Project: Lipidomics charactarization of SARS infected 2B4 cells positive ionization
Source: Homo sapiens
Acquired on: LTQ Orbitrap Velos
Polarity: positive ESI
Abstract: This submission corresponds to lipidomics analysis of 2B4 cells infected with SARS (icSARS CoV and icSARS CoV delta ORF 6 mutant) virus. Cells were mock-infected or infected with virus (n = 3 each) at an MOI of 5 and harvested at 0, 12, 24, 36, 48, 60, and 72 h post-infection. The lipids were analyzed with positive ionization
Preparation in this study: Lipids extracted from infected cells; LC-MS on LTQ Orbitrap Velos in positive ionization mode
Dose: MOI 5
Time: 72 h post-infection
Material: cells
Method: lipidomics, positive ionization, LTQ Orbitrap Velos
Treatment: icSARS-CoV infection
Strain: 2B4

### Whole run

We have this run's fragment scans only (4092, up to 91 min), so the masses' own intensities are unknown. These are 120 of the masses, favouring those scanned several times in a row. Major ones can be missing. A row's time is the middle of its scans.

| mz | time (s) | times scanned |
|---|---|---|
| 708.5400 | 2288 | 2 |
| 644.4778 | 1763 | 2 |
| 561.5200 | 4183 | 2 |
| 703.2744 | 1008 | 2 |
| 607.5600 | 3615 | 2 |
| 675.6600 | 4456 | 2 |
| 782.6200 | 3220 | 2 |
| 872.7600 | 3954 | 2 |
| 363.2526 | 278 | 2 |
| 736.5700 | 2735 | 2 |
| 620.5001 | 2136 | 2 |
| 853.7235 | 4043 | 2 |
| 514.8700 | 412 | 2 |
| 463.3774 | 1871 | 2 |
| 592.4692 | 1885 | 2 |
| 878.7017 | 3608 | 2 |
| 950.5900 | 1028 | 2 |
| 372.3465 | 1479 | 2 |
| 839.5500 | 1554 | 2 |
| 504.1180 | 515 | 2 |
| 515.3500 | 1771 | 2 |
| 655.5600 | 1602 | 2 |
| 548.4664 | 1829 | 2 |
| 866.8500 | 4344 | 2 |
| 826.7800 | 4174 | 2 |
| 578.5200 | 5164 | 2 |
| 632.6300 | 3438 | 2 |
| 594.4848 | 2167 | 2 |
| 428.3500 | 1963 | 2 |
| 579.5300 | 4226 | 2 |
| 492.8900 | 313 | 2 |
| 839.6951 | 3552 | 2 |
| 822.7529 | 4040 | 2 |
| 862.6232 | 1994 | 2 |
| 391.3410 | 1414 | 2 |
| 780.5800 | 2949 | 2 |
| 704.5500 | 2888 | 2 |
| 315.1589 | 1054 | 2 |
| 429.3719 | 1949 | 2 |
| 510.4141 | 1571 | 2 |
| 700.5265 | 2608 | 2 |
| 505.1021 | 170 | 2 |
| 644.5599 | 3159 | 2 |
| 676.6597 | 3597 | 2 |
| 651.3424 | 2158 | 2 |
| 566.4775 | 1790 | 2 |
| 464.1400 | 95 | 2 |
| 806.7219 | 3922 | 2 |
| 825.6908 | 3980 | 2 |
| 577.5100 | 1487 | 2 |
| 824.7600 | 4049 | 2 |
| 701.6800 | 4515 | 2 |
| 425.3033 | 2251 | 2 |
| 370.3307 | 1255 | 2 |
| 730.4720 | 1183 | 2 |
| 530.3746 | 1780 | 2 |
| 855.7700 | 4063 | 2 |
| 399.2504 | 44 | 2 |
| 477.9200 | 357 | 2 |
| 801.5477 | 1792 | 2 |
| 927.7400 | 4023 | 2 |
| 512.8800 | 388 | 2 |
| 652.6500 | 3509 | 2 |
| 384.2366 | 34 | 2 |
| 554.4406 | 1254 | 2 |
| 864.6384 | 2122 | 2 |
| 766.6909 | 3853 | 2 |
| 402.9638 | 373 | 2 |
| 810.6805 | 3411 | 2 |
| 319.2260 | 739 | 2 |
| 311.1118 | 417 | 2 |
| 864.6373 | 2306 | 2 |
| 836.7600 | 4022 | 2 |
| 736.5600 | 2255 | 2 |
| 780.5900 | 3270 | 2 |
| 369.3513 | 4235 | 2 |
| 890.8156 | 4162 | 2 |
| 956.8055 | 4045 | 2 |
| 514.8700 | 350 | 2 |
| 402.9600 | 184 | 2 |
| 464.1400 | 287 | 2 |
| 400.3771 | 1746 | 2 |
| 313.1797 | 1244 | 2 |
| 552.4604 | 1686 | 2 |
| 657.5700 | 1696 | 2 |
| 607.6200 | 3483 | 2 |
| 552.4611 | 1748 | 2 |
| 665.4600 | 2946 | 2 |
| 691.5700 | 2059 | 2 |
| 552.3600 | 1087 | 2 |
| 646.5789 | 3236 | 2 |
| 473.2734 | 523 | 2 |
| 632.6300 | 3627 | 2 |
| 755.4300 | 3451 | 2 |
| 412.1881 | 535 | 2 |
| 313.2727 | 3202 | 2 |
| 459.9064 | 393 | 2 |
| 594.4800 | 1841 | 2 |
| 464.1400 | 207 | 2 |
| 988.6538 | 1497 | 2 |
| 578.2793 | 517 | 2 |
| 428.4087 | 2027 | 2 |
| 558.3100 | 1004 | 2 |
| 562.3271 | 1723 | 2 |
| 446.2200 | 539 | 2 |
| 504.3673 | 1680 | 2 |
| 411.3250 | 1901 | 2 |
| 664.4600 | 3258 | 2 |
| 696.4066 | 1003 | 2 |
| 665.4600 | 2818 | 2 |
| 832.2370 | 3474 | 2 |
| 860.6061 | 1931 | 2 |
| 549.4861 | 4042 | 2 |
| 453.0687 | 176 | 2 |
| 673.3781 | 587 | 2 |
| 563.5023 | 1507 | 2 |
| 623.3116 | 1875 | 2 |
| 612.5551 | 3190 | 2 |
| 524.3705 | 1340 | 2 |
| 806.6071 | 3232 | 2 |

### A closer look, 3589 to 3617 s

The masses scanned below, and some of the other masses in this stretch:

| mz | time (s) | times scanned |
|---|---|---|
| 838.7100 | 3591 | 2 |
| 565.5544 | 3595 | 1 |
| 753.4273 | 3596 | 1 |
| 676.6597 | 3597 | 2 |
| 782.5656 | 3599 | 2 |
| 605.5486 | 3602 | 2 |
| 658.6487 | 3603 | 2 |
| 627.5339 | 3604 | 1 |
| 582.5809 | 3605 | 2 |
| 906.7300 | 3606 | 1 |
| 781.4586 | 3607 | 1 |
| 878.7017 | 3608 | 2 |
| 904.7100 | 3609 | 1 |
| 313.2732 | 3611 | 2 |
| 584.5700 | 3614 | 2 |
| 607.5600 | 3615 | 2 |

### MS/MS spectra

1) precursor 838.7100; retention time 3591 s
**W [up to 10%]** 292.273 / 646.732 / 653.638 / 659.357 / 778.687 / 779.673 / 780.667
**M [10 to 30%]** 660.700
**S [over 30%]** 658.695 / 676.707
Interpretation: Composition C50H96NO8+; not identified further. A better scan would help confirm this.

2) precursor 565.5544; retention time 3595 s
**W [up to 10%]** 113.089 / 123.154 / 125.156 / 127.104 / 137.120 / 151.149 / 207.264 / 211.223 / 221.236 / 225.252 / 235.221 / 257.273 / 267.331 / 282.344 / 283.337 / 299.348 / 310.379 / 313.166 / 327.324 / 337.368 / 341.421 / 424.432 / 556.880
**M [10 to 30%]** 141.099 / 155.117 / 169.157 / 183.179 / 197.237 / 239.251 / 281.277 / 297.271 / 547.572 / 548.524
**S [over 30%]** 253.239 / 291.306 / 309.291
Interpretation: Ion formula probably C37H73O3+. Another ion of the same compound would help confirm this. Some main peaks are unassigned, so the spectrum may be mixed.

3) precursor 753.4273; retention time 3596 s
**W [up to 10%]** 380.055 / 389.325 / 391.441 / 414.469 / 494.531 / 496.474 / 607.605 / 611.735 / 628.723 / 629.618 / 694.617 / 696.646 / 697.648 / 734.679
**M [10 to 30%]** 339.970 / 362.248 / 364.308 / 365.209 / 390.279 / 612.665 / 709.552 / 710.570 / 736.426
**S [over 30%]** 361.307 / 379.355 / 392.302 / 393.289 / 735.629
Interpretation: Candidate ion formulas, none certain: C40H62N2NaO10+, score 0.09.

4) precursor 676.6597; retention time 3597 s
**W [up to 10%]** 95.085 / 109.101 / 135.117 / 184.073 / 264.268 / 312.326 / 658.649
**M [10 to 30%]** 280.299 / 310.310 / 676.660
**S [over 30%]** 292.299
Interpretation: Likely formula C44H85NO3 ([M+H]+, ion C44H86NO3+).
Fragment ions:
- m/z 676.660 C44H86NO3+ precursor
- m/z 658.649 C44H84NO2+ loss of H2O
- m/z 310.310 C20H40NO+
- m/z 292.299 C20H38N+
- m/z 280.299 C19H38N+
- m/z 264.268 C18H34N+

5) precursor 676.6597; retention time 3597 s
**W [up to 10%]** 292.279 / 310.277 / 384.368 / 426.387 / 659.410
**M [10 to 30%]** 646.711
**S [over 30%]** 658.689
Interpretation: Likely inorganic or metal-containing ion.

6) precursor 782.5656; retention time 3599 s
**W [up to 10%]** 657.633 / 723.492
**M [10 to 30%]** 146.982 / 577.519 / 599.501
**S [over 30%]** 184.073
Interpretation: Composition C42H82NNaO8P+; not identified further.
Fragment ions:
- m/z 577.519 C37H69O4+
- m/z 146.982 C2H5NaO4P+

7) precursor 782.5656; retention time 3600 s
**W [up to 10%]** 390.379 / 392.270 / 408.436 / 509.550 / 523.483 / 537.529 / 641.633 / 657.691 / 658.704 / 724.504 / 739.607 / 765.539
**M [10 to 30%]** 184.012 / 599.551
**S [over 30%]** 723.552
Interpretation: Tentatively the lipid PC O-34:2;O (C42H82NO8P, [M+Na]+). A better scan would help confirm this.
Fragment ions:
- m/z 599.551 C37H76O3P+
- m/z 184.012 C5H8NNaO3P+

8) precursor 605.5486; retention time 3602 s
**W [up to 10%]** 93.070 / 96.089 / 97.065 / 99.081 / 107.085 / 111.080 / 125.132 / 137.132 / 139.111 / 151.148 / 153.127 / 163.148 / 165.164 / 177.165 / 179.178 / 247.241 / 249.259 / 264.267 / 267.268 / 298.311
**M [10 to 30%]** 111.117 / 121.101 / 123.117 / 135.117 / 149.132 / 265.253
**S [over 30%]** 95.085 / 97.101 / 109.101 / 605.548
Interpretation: Likely formula C39H74O5 ([M+H-H2O]+, ion C39H73O4+). Class: Glycerolipids.
Fragment ions:
- m/z 605.548 C39H73O4+ precursor
- m/z 267.268 C18H35O+
- m/z 265.253 C18H33O+
- m/z 247.241 C18H31+
- m/z 165.164 C12H21+
- m/z 163.148 C12H19+
- m/z 151.148 C11H19+
- m/z 149.132 C11H17+
- m/z 137.132 C10H17+
- m/z 135.117 C10H15+
- m/z 123.117 C9H15+
- m/z 121.101 C9H13+
- m/z 111.117 C8H15+
- m/z 109.101 C8H13+
- m/z 107.085 C8H11+
- m/z 97.101 C7H13+
- m/z 95.085 C7H11+
- m/z 93.070 C7H9+

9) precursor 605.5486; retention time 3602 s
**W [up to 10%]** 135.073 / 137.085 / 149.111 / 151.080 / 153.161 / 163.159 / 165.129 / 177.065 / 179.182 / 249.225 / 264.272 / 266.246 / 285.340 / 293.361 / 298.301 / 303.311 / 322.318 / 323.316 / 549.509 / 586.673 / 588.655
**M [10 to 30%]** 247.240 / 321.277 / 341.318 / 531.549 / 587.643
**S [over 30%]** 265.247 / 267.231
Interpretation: Ion formula probably C39H73O4+.

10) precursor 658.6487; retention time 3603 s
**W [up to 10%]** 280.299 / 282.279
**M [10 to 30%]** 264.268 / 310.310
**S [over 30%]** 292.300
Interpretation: Composition C44H84NO2+; not identified further. Class: Sphingolipids.
Fragment ions:
- m/z 310.310 C20H40NO+
- m/z 292.300 C20H38N+
- m/z 280.299 C19H38N+
- m/z 264.268 C18H34N+

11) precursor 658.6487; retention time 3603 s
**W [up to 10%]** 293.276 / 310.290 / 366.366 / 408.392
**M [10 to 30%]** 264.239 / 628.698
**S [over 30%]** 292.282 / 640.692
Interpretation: Composition C44H84NO2+; not identified further. A better scan would help confirm this. Some main peaks are unassigned, so the spectrum may be mixed.

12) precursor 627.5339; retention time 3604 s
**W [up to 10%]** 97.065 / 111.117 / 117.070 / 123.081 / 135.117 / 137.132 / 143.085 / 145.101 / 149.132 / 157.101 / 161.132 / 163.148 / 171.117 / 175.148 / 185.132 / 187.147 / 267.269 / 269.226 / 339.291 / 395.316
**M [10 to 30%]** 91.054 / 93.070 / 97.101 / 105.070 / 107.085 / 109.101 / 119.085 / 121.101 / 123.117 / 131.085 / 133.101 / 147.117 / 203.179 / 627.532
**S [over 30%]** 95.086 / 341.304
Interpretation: Likely formula C41H72O5 ([M+H-H2O]+, ion C41H71O4+).
Fragment ions:
- m/z 627.532 C41H71O4+ precursor
- m/z 395.316 C24H43O4+
- m/z 341.304 C21H41O3+
- m/z 269.226 C20H29+
- m/z 267.269 C18H35O+
- m/z 203.179 C15H23+
- m/z 187.147 C14H19+
- m/z 185.132 C14H17+
- m/z 175.148 C13H19+
- m/z 171.117 C13H15+
- m/z 161.132 C12H17+
- m/z 157.101 C12H13+
- m/z 149.132 C11H17+
- m/z 147.117 C11H15+
- m/z 145.101 C11H13+
- m/z 137.132 C10H17+
- m/z 135.117 C10H15+
- m/z 133.101 C10H13+
- m/z 131.085 C10H11+
- m/z 123.117 C9H15+
- m/z 121.101 C9H13+
- m/z 119.085 C9H11+
- m/z 117.070 C9H9+
- m/z 111.117 C8H15+
- m/z 109.101 C8H13+
- m/z 107.085 C8H11+
- m/z 105.070 C8H9+
- m/z 97.101 C7H13+
- m/z 95.086 C7H11+
- m/z 93.070 C7H9+
- m/z 91.054 C7H7+

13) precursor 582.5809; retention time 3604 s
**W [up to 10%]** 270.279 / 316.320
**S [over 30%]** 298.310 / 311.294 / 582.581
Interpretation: Composition C37H76NO3+; not identified further.
Fragment ions:
- m/z 582.581 C37H76NO3+ precursor
- m/z 316.320 C19H42NO2+
- m/z 311.294 C20H39O2+
- m/z 298.310 C19H40NO+

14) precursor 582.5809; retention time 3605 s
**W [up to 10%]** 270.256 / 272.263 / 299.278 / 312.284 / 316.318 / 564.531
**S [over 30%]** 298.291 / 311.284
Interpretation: Composition C37H76NO3+; not identified further. A better scan would help confirm this.

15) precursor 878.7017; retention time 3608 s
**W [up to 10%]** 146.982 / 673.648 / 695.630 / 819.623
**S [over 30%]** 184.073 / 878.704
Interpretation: Ion formula probably C52H97NO7P+. A better scan would help confirm this.
Fragment ions:
- m/z 878.704 C52H97NO7P+ precursor
- m/z 819.623 C49H88O7P+ loss of C3H9N
- m/z 184.073 C5H15NO4P+

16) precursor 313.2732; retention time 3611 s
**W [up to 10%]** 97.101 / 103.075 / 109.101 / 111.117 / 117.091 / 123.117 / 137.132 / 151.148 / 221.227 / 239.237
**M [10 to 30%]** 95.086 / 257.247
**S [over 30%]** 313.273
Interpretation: Composition C19H37O3+; not identified further. Class: Glycerolipids.
Fragment ions:
- m/z 313.273 C19H37O3+ precursor
- m/z 257.247 C16H33O2+ loss of C3H4O
- m/z 239.237 C16H31O+ loss of C3H6O2
- m/z 151.148 C11H19+
- m/z 137.132 C10H17+
- m/z 123.117 C9H15+
- m/z 117.091 C6H13O2+
- m/z 111.117 C8H15+
- m/z 109.101 C8H13+
- m/z 103.075 C5H11O2+
- m/z 97.101 C7H13+
- m/z 95.086 C7H11+

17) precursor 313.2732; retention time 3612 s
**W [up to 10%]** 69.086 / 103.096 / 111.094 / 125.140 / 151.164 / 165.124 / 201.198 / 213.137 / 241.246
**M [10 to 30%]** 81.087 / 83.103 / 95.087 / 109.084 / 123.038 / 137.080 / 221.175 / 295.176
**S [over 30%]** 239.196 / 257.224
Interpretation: Ion formula probably C19H37O3+. A better scan would help confirm this. Some main peaks are unassigned, so the spectrum may be mixed.

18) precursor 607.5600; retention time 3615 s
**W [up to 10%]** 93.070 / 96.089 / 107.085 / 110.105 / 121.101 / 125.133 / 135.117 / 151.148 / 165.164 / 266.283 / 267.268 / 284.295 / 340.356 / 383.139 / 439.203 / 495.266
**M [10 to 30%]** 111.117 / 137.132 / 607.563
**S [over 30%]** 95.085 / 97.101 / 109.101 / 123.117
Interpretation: By mass alone: 137.132 C10H17+, 135.117 C10H15+, 123.117 C9H15+, 121.101 C9H13+, 111.117 C8H15+, 109.101 C8H13+, 97.101 C7H13+, 95.085 C7H11+.

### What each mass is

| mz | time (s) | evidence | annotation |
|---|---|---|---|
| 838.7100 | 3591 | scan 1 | probably C50H96NO8+ |
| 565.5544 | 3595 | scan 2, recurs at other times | tentatively C37H73O3+ (the spectrum may be mixed) (perhaps background, or a peak's tail) |
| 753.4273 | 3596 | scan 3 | unknown |
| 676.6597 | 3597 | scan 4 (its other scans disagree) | probably C44H85NO3 [M+H]+ |
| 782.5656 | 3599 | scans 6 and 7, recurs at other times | tentatively PC O-34:2;O, C42H82NO8P [M+Na]+ (perhaps background, or a peak's tail) |
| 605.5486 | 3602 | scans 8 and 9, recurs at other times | probably C39H74O5 [M+H-H2O]+ (perhaps background, or a peak's tail) |
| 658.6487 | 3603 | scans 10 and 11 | C44H84NO2+ |
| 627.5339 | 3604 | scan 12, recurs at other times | probably C41H72O5 [M+H-H2O]+ (perhaps background, or a peak's tail) |
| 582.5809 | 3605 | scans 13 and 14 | C37H76NO3+ |
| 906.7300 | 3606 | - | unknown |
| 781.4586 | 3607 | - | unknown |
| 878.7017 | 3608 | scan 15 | tentatively C52H97NO7P+ |
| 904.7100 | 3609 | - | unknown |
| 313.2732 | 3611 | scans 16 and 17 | C19H37O3+ |
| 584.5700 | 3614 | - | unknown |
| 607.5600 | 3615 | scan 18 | unknown |